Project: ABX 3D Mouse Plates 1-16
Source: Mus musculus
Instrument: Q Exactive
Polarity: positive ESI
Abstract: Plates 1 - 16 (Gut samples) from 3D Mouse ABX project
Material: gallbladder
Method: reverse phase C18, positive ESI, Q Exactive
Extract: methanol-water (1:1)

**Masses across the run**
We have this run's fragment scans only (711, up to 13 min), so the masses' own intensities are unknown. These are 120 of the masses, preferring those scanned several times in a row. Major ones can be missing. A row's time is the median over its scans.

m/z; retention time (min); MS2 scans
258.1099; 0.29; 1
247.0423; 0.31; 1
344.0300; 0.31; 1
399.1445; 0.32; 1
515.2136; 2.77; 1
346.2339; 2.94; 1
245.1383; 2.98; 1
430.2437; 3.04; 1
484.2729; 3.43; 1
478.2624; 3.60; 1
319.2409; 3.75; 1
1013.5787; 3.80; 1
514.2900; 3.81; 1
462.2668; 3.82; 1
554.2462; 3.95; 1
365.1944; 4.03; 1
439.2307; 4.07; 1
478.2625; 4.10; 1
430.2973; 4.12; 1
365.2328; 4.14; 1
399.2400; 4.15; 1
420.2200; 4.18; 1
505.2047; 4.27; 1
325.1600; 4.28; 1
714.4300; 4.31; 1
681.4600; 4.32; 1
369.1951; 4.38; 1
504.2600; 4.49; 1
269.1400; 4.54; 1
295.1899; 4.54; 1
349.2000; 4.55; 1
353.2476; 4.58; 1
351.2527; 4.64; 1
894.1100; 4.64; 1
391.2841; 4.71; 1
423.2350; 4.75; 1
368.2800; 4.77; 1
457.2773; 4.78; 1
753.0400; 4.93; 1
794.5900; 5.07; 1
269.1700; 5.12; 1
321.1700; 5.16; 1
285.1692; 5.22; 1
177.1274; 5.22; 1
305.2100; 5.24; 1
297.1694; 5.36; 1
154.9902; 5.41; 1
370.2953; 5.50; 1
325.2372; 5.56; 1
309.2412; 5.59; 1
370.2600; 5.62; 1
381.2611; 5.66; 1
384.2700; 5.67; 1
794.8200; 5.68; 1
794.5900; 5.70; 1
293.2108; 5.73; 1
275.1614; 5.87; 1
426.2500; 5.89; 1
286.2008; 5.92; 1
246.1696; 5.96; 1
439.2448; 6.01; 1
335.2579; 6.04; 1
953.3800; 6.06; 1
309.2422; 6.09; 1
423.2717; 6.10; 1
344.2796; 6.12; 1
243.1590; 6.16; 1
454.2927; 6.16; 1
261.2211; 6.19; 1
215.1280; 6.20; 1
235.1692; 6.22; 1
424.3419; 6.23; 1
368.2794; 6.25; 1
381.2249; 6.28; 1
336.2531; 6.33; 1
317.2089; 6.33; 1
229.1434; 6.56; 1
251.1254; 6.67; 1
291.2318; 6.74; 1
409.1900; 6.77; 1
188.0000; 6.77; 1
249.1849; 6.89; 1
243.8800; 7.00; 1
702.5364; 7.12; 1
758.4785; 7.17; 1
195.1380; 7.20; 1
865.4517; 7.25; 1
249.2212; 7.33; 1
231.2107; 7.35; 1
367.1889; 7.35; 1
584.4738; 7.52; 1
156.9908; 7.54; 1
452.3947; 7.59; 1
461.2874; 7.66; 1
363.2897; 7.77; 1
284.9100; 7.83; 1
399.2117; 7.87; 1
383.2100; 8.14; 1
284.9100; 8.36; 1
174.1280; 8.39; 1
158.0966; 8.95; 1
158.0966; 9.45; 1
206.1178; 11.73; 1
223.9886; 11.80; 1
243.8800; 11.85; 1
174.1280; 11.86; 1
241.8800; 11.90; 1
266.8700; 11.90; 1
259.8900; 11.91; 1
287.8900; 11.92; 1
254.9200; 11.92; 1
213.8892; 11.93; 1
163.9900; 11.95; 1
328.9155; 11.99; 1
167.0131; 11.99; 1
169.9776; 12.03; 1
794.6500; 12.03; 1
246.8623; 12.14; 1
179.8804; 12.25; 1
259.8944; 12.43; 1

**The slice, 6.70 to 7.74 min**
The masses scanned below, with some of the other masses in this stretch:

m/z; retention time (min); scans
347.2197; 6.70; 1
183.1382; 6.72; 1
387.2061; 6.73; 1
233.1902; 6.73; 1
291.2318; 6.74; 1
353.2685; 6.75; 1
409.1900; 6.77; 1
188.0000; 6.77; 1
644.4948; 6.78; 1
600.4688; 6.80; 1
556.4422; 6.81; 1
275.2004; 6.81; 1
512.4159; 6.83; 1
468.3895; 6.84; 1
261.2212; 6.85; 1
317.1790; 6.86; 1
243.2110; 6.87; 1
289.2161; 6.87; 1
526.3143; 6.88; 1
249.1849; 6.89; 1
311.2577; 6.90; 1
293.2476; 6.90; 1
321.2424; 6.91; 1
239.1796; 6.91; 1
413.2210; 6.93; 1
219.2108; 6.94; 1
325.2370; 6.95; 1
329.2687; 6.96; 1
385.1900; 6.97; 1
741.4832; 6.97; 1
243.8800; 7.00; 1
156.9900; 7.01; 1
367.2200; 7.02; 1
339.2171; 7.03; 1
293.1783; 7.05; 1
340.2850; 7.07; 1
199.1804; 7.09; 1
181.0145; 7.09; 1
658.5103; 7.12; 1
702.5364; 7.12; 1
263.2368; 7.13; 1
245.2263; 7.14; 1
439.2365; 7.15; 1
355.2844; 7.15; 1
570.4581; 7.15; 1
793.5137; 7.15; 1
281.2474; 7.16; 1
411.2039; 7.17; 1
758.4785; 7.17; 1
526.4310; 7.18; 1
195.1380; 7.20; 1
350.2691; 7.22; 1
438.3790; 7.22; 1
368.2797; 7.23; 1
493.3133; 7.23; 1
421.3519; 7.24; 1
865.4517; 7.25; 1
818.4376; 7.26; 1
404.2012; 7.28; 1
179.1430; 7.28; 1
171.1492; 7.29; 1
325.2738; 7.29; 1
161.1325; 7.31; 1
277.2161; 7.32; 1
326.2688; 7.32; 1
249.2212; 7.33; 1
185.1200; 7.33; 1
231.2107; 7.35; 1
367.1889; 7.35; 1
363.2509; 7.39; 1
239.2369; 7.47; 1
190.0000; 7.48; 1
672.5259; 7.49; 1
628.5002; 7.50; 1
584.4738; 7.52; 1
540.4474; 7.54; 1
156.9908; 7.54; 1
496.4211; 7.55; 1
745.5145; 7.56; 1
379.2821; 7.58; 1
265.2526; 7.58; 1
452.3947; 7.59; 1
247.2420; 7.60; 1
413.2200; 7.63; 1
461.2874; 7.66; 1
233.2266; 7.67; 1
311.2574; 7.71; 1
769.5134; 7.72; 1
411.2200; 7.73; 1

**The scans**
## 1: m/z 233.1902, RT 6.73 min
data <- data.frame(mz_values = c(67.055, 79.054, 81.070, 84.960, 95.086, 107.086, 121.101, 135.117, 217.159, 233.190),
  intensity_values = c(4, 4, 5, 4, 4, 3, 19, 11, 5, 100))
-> Composition C16H25O+; not identified further. Estimated probability 1.00.
Fragment ions:
- 67.055 C5H7+
- 79.054 C6H7+
- 81.070 C6H9+
- 95.086 C7H11+
- 107.086 C8H11+
- 121.101 C9H13+
- 135.117 C10H15+ (C6H10O lost)
- 217.159 C15H21O+ (CH4 lost)
- 233.190 C16H25O+ precursor

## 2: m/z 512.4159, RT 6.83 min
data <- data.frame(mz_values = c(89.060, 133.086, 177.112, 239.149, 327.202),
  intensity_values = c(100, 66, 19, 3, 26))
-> Ion C26H58NO8+, likely [M+NH4]+ of C26H54O8; structure open. Estimated probability 0.96.
Fragment ions:
- 89.060 C4H9O2+
- 133.086 C6H13O3+
- 177.112 C8H17O4+
- 327.202 C14H31O8+

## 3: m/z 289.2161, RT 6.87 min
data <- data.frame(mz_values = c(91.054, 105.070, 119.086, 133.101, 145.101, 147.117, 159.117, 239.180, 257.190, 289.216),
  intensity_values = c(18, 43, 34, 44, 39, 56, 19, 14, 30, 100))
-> Composition C19H29O2+; not identified further. Estimated probability 1.00.
Fragment ions:
- 91.054 C7H7+
- 105.070 C8H9+
- 119.086 C9H11+
- 133.101 C10H13+
- 145.101 C11H13+
- 147.117 C11H15+
- 159.117 C12H15+
- 239.180 C18H23+
- 257.190 C18H25O+ (CH4O lost)
- 289.216 C19H29O2+ precursor

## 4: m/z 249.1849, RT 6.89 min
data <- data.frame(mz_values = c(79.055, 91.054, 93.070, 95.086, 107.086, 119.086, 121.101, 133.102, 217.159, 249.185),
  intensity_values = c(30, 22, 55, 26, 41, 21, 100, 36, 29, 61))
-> Composition C16H25O2+; not identified further. Estimated probability 1.00.
Fragment ions:
- 79.055 C6H7+
- 91.054 C7H7+
- 93.070 C7H9+
- 95.086 C7H11+
- 107.086 C8H11+
- 119.086 C9H11+
- 121.101 C9H13+
- 133.102 C10H13+
- 217.159 C15H21O+ (CH4O lost)
- 249.185 C16H25O2+ precursor

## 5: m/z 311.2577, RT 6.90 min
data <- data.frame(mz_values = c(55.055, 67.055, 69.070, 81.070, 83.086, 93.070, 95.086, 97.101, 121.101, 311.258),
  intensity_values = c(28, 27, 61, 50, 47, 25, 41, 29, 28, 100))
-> Composition C19H35O3+; not identified further. Estimated probability 1.00. Class: Glycerolipids.
Fragment ions:
- 55.055 C4H7+
- 67.055 C5H7+
- 69.070 C5H9+
- 81.070 C6H9+
- 83.086 C6H11+
- 93.070 C7H9+
- 95.086 C7H11+
- 97.101 C7H13+
- 121.101 C9H13+
- 311.258 C19H35O3+ precursor

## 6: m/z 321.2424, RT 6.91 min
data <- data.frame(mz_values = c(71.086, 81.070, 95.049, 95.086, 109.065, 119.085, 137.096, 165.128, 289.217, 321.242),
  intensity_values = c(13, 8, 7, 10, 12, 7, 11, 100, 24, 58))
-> Composition C20H33O3+; not identified further. Estimated probability 0.92.
Fragment ions:
- 71.086 C5H11+
- 81.070 C6H9+
- 95.049 C6H7O+
- 95.086 C7H11+
- 109.065 C7H9O+
- 119.085 C9H11+
- 137.096 C9H13O+
- 165.128 C11H17O+
- 289.217 C19H29O2+ (CH4O lost)
- 321.242 C20H33O3+ precursor

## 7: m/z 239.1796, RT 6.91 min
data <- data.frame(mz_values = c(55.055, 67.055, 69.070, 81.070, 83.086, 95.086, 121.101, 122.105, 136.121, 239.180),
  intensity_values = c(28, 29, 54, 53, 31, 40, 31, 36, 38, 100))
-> Best ion formula, uncertain: C18H23+. Estimated probability 0.54.
Fragment ions:
- 55.055 C4H7+
- 67.055 C5H7+
- 69.070 C5H9+
- 81.070 C6H9+
- 83.086 C6H11+
- 95.086 C7H11+
- 121.101 C9H13+
- 239.180 C18H23+ precursor

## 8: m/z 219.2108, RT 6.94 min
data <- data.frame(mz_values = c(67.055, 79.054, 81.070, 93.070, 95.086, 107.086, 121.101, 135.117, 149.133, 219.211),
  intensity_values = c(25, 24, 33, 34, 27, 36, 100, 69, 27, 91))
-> Composition C16H27+; not identified further. Possibly formed in the source. Estimated probability 1.00.
Fragment ions:
- 67.055 C5H7+
- 79.054 C6H7+
- 81.070 C6H9+
- 93.070 C7H9+
- 95.086 C7H11+
- 107.086 C8H11+
- 121.101 C9H13+ (C7H14 lost)
- 135.117 C10H15+ (C6H12 lost)
- 149.133 C11H17+ (C5H10 lost)
- 219.211 C16H27+ precursor

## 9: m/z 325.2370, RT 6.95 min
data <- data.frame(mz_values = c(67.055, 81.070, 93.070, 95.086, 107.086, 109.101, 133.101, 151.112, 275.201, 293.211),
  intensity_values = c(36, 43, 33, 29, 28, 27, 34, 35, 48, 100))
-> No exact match. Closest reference: FA 18:2;O3 ([M+H-H2O]+ 311.2217), shifted by +14.0157 (+CH2). That gives C19H33O4+. The link is tentative.
Fragment ions:
- 67.055 C5H7+
- 81.070 C6H9+
- 93.070 C7H9+
- 95.086 C7H11+
- 107.086 C8H11+
- 109.101 C8H13+
- 133.101 C10H13+
- 151.112 C10H15O+
- 275.201 C18H27O2+
- 293.211 C18H29O3+ (CH4O lost)

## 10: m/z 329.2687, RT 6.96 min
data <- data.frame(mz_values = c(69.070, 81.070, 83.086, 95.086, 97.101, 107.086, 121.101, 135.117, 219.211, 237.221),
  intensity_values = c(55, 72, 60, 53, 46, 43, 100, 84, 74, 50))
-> Ion C19H37O4+, likely [M+H]+ of C19H36O4; structure open. Estimated probability 0.97.
Fragment ions:
- 69.070 C5H9+
- 81.070 C6H9+
- 83.086 C6H11+
- 95.086 C7H11+
- 97.101 C7H13+
- 107.086 C8H11+
- 121.101 C9H13+
- 135.117 C10H15+
- 219.211 C16H27+
- 237.221 C16H29O+ (C3H8O3 lost)

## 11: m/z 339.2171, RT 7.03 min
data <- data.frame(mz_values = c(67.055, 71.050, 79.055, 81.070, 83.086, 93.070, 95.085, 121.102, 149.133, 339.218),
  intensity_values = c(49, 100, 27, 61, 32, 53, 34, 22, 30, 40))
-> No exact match. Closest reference: Prostaglandin H1, CCCCCC(O)C=CC1C2CC(OO2)C1CCCCCCC(=O)O ([M+H-H2O]+ 337.2373), shifted by +1.9793 (+O -CH2). That gives C19H31O5+. The link is tentative.
Fragment ions:
- 67.055 C5H7+
- 71.050 C4H7O+
- 79.055 C6H7+
- 81.070 C6H9+
- 83.086 C6H11+
- 93.070 C7H9+
- 95.085 C7H11+
- 121.102 C9H13+
- 149.133 C11H17+
- 339.218 C19H31O5+ precursor

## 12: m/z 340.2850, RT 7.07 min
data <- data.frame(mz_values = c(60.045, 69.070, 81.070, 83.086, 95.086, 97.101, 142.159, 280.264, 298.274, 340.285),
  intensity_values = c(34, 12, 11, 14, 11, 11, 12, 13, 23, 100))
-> Composition C20H38NO3+; not identified further. Estimated probability 1.00.
Fragment ions:
- 60.045 C2H6NO+
- 69.070 C5H9+
- 81.070 C6H9+
- 83.086 C6H11+
- 95.086 C7H11+
- 97.101 C7H13+
- 142.159 C9H20N+
- 280.264 C18H34NO+ (C2H4O2 lost)
- 298.274 C18H36NO2+ (C2H2O lost)
- 340.285 C20H38NO3+ precursor

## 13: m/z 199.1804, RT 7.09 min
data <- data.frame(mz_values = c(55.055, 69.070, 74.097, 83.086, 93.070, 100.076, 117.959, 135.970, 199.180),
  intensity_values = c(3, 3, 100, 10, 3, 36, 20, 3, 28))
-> Ion C11H23N2O+, likely [M+H]+ of C11H22N2O; structure open. Estimated probability 0.94.
Possible structures for C11H22N2O [M+H]+ (probability):
- 3-cyclohexyl-1,1-diethylurea, CCN(CC)C(=O)NC1CCCCC1 0.20
- something else 0.80
Fragment ions:
- 74.097 C4H12N+
- 83.086 C6H11+
- 100.076 C5H10NO+ (C6H13N lost)
- 199.180 C11H23N2O+ precursor

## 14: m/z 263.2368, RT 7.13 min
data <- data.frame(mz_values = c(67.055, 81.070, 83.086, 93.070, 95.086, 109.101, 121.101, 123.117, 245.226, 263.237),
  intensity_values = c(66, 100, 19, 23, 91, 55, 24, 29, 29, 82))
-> Composition C18H31O+; not identified further. Estimated probability 1.00.
Fragment ions:
- 67.055 C5H7+
- 81.070 C6H9+
- 83.086 C6H11+
- 93.070 C7H9+
- 95.086 C7H11+
- 109.101 C8H13+
- 121.101 C9H13+
- 123.117 C9H15+
- 245.226 C18H29+ (H2O lost)
- 263.237 C18H31O+ precursor

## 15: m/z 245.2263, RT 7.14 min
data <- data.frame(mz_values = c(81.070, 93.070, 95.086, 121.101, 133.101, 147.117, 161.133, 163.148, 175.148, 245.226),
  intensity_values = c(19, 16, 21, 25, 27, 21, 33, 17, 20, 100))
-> Composition C18H29+; not identified further. Estimated probability 1.00.
Fragment ions:
- 81.070 C6H9+
- 93.070 C7H9+
- 95.086 C7H11+
- 121.101 C9H13+
- 133.101 C10H13+
- 147.117 C11H15+ (C7H14 lost)
- 161.133 C12H17+ (C6H12 lost)
- 163.148 C12H19+ (C6H10 lost)
- 175.148 C13H19+ (C5H10 lost)
- 245.226 C18H29+ precursor

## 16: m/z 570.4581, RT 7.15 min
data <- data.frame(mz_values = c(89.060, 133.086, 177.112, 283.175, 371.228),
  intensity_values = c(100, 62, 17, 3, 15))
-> Ion C29H64NO9+, likely [M+NH4]+ of C29H60O9; structure open. Estimated probability 0.96. Class: Organooxygen compounds.
Possible structures for C29H60O9 [M+NH4]+ (probability):
- CCCCCCCCCCCC(C)OCCOCCOCCOCCOCCOCCOCCOCCO 0.26
- CCCCCCCCCCCCCOCCOCCOCCOCCOCCOCCOCCOCCO 0.14
- CCCCCCCCCCC(CC)OCCOCCOCCOCCOCCOCCOCCOCCO (in silico) 0.04
- CCCCCCC(CCCCCC)OCCOCCOCCOCCOCCOCCOCCOCCO (in silico) 0.03
- something else 0.53
Fragment ions:
- 89.060 C4H9O2+
- 133.086 C6H13O3+
- 177.112 C8H17O4+
- 371.228 C16H35O9+

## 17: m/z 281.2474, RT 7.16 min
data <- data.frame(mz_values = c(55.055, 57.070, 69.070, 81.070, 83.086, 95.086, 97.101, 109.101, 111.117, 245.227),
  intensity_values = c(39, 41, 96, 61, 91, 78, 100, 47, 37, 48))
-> Composition C18H33O2+; not identified further. Estimated probability 1.00.
Fragment ions:
- 55.055 C4H7+
- 57.070 C4H9+
- 69.070 C5H9+
- 81.070 C6H9+
- 83.086 C6H11+
- 95.086 C7H11+
- 97.101 C7H13+
- 109.101 C8H13+
- 111.117 C8H15+
- 245.227 C18H29+ (2 H2O lost)

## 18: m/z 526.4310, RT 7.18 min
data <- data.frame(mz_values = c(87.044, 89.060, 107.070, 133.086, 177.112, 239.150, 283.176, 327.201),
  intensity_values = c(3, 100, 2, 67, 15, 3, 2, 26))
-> Ion C27H60NO8+, likely [M+NH4]+ of C27H56O8; structure open. Estimated probability 0.99.
Possible structures for C27H56O8 [M+NH4]+ (probability):
- CCCCCCCCCCCCCOCCOCCOCCOCCOCCOCCOCCO 0.19
- CCCCCCCCCCCC(C)OCCOCCOCCOCCOCCOCCOCCO (in silico) 0.10
- something else 0.71
Fragment ions:
- 327.201 C14H31O8+

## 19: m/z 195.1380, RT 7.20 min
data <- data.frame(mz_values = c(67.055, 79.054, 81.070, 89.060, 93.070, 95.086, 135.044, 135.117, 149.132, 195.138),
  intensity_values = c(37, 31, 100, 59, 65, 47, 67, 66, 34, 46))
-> Composition C12H19O2+; not identified further. Estimated probability 1.00.
Fragment ions:
- 67.055 C5H7+
- 79.054 C6H7+
- 81.070 C6H9+
- 93.070 C7H9+
- 95.086 C7H11+
- 135.117 C10H15+ (C2H4O2 lost)
- 149.132 C11H17+ (CH2O2 lost)
- 195.138 C12H19O2+ precursor

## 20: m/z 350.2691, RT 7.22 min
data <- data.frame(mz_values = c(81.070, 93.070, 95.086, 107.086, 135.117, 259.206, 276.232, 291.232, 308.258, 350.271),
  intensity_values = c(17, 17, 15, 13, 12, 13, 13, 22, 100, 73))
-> Composition C21H36NO3+; not identified further. Estimated probability 1.00.
Fragment ions:
- 81.070 C6H9+
- 93.070 C7H9+
- 95.086 C7H11+
- 107.086 C8H11+
- 135.117 C10H15+
- 259.206 C18H27O+ (C3H9NO2 lost)
- 276.232 C18H30NO+ (C3H6O2 lost)
- 291.232 C19H31O2+ (C2H5NO lost)
- 308.258 C19H34NO2+ (C2H2O lost)
- 350.271 C21H36NO3+ precursor

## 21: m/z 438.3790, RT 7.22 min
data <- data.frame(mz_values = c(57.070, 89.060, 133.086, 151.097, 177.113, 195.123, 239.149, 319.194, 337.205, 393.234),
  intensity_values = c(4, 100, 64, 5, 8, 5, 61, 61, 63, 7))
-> Ion C23H52NO6+, likely [M+NH4]+ of C23H48O6; structure open. Estimated probability 0.97. Class: Organooxygen compounds.
Possible structures for C23H48O6 [M+NH4]+ (probability):
- 2-[2-[2-[2-(2-tridecoxyethoxy)ethoxy]ethoxy]ethoxy]ethanol, CCCCCCCCCCCCCOCCOCCOCCOCCOCCO 0.14
- CCCCCCCCCCCC(C)OCCOCCOCCOCCOCCO (in silico) 0.09
- CCCCCCCC(CCCCC)OCCOCCOCCOCCOCCO 0.03
- something else 0.74
Fragment ions:
- 151.097 C6H15O4+
- 195.123 C8H19O5+
- 239.149 C10H23O6+

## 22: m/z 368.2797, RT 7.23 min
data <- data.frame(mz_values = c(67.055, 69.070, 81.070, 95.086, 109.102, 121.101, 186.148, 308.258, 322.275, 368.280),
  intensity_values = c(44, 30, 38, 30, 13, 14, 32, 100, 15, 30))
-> Composition C21H38NO4+; not identified further. Estimated probability 0.99.
Fragment ions:
- 67.055 C5H7+
- 69.070 C5H9+
- 81.070 C6H9+
- 95.086 C7H11+
- 109.102 C8H13+
- 121.101 C9H13+
- 186.148 C10H20NO2+
- 308.258 C19H34NO2+ (C2H4O2 lost)
- 322.275 C20H36NO2+ (CH2O2 lost)
- 368.280 C21H38NO4+ precursor

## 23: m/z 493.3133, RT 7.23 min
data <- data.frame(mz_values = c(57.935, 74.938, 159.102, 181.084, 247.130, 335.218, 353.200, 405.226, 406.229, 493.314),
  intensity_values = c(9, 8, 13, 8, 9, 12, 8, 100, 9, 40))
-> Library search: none. No formula scored well. Fragments with one fitting formula: 159.102 C8H15O3+.

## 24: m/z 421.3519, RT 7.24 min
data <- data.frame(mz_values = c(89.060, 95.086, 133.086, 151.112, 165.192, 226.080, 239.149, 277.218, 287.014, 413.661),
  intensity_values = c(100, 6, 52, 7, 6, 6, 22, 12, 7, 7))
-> Appears at about the same time as scan 21, and the two masses fit one molecule, C23H48O6, as [M+NH4]+ there and [M+H]+ here. So this ion is probably C23H49O6+.
Possible structures for C23H48O6 [M+H]+ (probability):
- 2-[2-[2-[2-(2-tridecoxyethoxy)ethoxy]ethoxy]ethoxy]ethanol, CCCCCCCCCCCCCOCCOCCOCCOCCOCCO 0.16
- CCCCCCCCCCCC(C)OCCOCCOCCOCCOCCO (in silico) 0.08
- something else 0.76
Fragment ions:
- 95.086 C7H11+
- 151.112 C10H15O+
- 239.149 C10H23O6+

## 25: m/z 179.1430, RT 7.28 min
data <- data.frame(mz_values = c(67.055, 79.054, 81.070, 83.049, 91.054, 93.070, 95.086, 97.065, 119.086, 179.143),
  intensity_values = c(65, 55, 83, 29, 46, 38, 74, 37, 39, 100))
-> Composition C12H19O+; not identified further. Estimated probability 0.99.
Fragment ions:
- 67.055 C5H7+
- 79.054 C6H7+
- 81.070 C6H9+ (C6H10O lost)
- 83.049 C5H7O+ (C7H12 lost)
- 91.054 C7H7+ (C5H12O lost)
- 93.070 C7H9+ (C5H10O lost)
- 95.086 C7H11+ (C5H8O lost)
- 97.065 C6H9O+ (C6H10 lost)
- 119.086 C9H11+ (C3H8O lost)
- 179.143 C12H19O+ precursor

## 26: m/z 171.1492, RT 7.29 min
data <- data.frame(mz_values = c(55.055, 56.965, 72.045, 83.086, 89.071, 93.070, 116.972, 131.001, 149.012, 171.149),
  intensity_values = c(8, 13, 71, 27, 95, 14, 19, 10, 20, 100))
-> Ion C9H19N2O+, likely [M+H]+ of C9H18N2O; structure open. Estimated probability 0.91.
Possible structures for C9H18N2O [M+H]+ (probability):
- 3-Cyclohexyl-1,1-dimethylurea, CN(C)C(=O)NC1CCCCC1 0.26
- something else 0.74
Fragment ions:
- 55.055 C4H7+
- 72.045 C3H6NO+ (C6H13N lost)
- 83.086 C6H11+ (C3H8N2O lost)
- 89.071 C3H9N2O+ (C6H10 lost)
- 93.070 C7H9+
- 171.149 C9H19N2O+ precursor

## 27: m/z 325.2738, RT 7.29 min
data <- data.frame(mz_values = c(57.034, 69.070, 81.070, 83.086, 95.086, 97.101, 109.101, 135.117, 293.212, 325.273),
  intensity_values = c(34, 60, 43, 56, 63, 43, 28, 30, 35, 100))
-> Composition C20H37O3+; not identified further. Estimated probability 1.00.
Fragment ions:
- 57.034 C3H5O+
- 69.070 C5H9+
- 81.070 C6H9+
- 83.086 C6H11+
- 95.086 C7H11+
- 97.101 C7H13+
- 109.101 C8H13+
- 135.117 C10H15+
- 325.273 C20H37O3+ precursor

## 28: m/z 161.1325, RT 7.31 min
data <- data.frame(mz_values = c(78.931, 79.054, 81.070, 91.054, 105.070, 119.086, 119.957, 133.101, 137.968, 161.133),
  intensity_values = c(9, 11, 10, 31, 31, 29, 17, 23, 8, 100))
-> Composition C12H17+; not identified further. Estimated probability 1.00.
Possible structures for C12H18O [M+H-H2O]+ (probability):
- CC1(C)C2CC=C(C3(O)CC3)C1C2 0.06
- 2-ethenyl-6-ethylidenebicyclo[2.2.2]octan-2-ol, C=CC1(O)CC2CCC1C(=CC)C2 0.06
- something else 0.88
Fragment ions:
- 79.054 C6H7+ (C6H10 lost)
- 81.070 C6H9+ (C6H8 lost)
- 91.054 C7H7+ (C5H10 lost)
- 105.070 C8H9+ (C4H8 lost)
- 119.086 C9H11+ (C3H6 lost)
- 133.101 C10H13+ (C2H4 lost)
- 161.133 C12H17+ precursor

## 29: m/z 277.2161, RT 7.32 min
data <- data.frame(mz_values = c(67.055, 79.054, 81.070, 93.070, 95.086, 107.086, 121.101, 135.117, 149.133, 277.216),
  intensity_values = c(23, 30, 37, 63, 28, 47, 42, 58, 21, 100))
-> Composition C18H29O2+; not identified further. Estimated probability 1.00.
Fragment ions:
- 67.055 C5H7+
- 79.054 C6H7+
- 81.070 C6H9+
- 93.070 C7H9+
- 95.086 C7H11+
- 107.086 C8H11+
- 121.101 C9H13+
- 135.117 C10H15+
- 149.133 C11H17+
- 277.216 C18H29O2+ precursor

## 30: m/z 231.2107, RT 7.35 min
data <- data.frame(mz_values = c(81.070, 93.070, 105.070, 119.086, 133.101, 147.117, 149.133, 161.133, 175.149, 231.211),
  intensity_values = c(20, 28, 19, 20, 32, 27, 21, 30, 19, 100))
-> Composition C17H27+; not identified further. Estimated probability 1.00.
Fragment ions:
- 81.070 C6H9+
- 93.070 C7H9+
- 105.070 C8H9+
- 119.086 C9H11+
- 133.101 C10H13+ (C7H14 lost)
- 147.117 C11H15+ (C6H12 lost)
- 149.133 C11H17+ (C6H10 lost)
- 161.133 C12H17+ (C5H10 lost)
- 175.149 C13H19+ (C4H8 lost)
- 231.211 C17H27+ precursor

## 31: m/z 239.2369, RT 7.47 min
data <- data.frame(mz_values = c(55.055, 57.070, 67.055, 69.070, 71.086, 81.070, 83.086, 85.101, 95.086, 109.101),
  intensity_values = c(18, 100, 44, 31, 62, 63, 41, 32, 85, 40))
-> Composition C16H31O+; not identified further. Estimated probability 1.00.
Fragment ions:
- 55.055 C4H7+
- 57.070 C4H9+
- 67.055 C5H7+
- 69.070 C5H9+
- 71.086 C5H11+
- 81.070 C6H9+
- 83.086 C6H11+
- 85.101 C6H13+
- 95.086 C7H11+
- 109.101 C8H13+

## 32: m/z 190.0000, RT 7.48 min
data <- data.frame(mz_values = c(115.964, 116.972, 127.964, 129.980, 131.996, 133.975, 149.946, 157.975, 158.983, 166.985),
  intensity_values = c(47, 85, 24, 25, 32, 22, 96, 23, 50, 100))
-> Reads as inorganic or metal-containing ion. Estimated probability 0.80.

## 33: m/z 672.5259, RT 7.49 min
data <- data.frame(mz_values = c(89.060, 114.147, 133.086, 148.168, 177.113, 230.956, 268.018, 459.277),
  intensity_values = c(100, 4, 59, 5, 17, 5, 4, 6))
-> Ion C34H74NO11+, likely [M+NH4]+ of C34H70O11; structure open. Estimated probability 0.91.
Possible structures for C34H70O11 [M+NH4]+ (probability):
- CCCCCCCCCCCCCCOCCOCCOCCOCCOCCOCCOCCOCCOCCOCCO 0.28
- CCCCCCCCCCCCC(C)OCCOCCOCCOCCOCCOCCOCCOCCOCCOCCO (in silico) 0.05
- something else 0.67
Fragment ions:
- 89.060 C4H9O2+
- 133.086 C6H13O3+
- 177.113 C8H17O4+

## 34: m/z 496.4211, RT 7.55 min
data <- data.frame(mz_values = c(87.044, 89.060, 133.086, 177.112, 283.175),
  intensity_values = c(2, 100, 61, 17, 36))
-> Ion C26H58NO7+, likely [M+NH4]+ of C26H54O7; structure open. Estimated probability 0.92.
Fragment ions:
- 283.175 C12H27O7+

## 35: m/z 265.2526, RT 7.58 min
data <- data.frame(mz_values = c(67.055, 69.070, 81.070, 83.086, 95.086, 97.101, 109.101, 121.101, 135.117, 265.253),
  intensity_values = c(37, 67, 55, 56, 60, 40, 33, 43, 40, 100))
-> Composition C18H33O+; not identified further. Estimated probability 1.00.
Fragment ions:
- 67.055 C5H7+
- 69.070 C5H9+
- 81.070 C6H9+
- 83.086 C6H11+
- 95.086 C7H11+
- 97.101 C7H13+
- 109.101 C8H13+
- 121.101 C9H13+
- 135.117 C10H15+
- 265.253 C18H33O+ precursor

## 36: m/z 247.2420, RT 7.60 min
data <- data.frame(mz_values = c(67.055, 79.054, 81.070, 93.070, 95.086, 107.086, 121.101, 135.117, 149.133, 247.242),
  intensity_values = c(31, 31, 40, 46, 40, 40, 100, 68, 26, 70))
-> Composition C18H31+; not identified further. Estimated probability 1.00.
Fragment ions:
- 67.055 C5H7+
- 79.054 C6H7+
- 81.070 C6H9+
- 93.070 C7H9+
- 95.086 C7H11+
- 107.086 C8H11+
- 121.101 C9H13+
- 135.117 C10H15+
- 149.133 C11H17+ (C7H14 lost)
- 247.242 C18H31+ precursor

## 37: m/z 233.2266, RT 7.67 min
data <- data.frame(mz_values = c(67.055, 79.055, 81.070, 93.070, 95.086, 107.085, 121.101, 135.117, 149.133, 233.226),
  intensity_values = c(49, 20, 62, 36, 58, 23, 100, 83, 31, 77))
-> Composition C17H29+; not identified further. Estimated probability 1.00.
Fragment ions:
- 67.055 C5H7+
- 79.055 C6H7+
- 81.070 C6H9+
- 93.070 C7H9+
- 95.086 C7H11+
- 107.085 C8H11+
- 121.101 C9H13+
- 135.117 C10H15+ (C7H14 lost)
- 149.133 C11H17+ (C6H12 lost)
- 233.226 C17H29+ precursor

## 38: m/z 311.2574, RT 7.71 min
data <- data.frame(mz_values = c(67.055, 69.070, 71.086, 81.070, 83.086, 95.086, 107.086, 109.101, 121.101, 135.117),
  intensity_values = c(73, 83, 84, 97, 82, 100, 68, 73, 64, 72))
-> Composition C19H35O3+; not identified further. Estimated probability 1.00. Class: Fatty Acyls.
Fragment ions:
- 67.055 C5H7+
- 69.070 C5H9+
- 71.086 C5H11+
- 81.070 C6H9+
- 83.086 C6H11+
- 95.086 C7H11+
- 107.086 C8H11+
- 109.101 C8H13+
- 121.101 C9H13+
- 135.117 C10H15+

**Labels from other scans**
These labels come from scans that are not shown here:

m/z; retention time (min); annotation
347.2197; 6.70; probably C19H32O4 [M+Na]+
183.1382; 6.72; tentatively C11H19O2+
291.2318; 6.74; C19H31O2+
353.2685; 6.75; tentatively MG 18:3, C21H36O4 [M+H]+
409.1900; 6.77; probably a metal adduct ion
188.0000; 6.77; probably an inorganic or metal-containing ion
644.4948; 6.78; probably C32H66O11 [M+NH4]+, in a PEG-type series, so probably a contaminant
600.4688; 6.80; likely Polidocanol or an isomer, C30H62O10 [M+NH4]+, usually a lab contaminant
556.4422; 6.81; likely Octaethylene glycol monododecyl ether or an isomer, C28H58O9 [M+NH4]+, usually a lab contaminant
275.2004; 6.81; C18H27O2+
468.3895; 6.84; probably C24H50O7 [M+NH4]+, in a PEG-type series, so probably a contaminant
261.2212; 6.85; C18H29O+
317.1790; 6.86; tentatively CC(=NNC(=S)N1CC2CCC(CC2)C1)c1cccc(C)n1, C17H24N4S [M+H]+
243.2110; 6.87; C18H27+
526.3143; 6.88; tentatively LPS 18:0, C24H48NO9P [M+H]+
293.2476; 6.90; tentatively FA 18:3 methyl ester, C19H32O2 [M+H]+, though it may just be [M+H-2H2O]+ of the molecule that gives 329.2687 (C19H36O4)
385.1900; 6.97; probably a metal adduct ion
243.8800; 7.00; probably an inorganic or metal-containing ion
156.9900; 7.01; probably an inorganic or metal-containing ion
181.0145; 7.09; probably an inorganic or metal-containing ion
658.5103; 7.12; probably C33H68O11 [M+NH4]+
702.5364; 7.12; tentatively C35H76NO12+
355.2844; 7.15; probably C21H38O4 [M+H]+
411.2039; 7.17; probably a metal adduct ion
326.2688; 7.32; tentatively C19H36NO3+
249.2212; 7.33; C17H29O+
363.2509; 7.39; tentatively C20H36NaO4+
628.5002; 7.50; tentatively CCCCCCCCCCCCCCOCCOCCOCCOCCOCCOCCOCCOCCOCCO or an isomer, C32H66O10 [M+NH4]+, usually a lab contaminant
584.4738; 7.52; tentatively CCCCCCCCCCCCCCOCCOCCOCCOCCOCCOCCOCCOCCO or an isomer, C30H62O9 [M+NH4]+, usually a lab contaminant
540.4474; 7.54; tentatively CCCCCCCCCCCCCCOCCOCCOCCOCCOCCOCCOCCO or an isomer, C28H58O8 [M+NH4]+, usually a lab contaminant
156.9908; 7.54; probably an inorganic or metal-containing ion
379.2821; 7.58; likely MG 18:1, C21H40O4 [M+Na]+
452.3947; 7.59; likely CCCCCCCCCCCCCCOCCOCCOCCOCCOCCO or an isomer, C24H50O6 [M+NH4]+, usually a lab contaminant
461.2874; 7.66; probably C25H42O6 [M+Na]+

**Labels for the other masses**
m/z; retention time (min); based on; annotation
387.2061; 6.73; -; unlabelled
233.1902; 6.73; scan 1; C16H25O+
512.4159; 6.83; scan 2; probably C26H54O8 [M+NH4]+, in a PEG-type series, so probably a contaminant
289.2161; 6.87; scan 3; C19H29O2+
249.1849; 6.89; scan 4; C16H25O2+
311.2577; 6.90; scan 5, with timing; probably [M+H-H2O]+ of the molecule that gives 329.2687 (C19H36O4)
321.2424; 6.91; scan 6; C20H33O3+
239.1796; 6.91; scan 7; tentatively C18H23+
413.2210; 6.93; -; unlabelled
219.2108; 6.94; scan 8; C16H27+
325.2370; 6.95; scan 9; C19H33O4+
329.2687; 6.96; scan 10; probably C19H36O4 [M+H]+
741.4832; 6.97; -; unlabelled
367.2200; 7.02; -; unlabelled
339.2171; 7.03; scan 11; C19H31O5+
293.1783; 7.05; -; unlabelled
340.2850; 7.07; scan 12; C20H38NO3+
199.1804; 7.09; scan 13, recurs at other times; probably C11H22N2O [M+H]+ (perhaps background, or a peak's tail)
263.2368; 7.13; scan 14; C18H31O+
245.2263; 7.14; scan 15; C18H29+
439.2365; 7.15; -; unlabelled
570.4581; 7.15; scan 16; probably C29H60O9 [M+NH4]+
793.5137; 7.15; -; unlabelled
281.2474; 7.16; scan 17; C18H33O2+
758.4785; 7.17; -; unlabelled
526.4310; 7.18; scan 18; probably C27H56O8 [M+NH4]+
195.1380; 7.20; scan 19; C12H19O2+
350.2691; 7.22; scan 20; C21H36NO3+
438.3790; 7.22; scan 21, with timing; probably [M+NH4]+ of the molecule that gives 421.3519 (C23H48O6)
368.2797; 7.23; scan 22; C21H38NO4+
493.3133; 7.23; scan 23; unlabelled
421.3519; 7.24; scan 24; probably C23H48O6 [M+H]+
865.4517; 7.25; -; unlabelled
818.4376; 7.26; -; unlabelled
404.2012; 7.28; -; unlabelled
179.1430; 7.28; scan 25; C12H19O+
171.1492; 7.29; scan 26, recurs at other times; probably C9H18N2O [M+H]+ (perhaps background, or a peak's tail)
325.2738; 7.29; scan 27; C20H37O3+
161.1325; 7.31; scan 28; C12H17+
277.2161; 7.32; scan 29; C18H29O2+
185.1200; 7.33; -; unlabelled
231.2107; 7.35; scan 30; C17H27+
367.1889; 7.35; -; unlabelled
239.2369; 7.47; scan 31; C16H31O+
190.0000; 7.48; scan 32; probably an inorganic or metal-containing ion
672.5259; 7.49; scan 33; probably C34H70O11 [M+NH4]+, in a PEG-type series, so probably a contaminant
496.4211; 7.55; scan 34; probably C26H54O7 [M+NH4]+, in a PEG-type series, so probably a contaminant
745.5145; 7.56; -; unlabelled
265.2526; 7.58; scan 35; C18H33O+
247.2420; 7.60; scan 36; C18H31+
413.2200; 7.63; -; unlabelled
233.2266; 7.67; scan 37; C17H29+
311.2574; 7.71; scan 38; C19H35O3+
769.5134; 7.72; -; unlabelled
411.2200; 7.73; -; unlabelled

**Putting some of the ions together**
- At 6.96 min, 2 masses probably come from one molecule, C19H36O4: 329.2687 [M+H]+ and 311.2577 [M+H-H2O]+.
- At 7.24 min, 2 masses probably come from one molecule, C23H48O6: 421.3519 [M+H]+ and 438.3790 [M+NH4]+.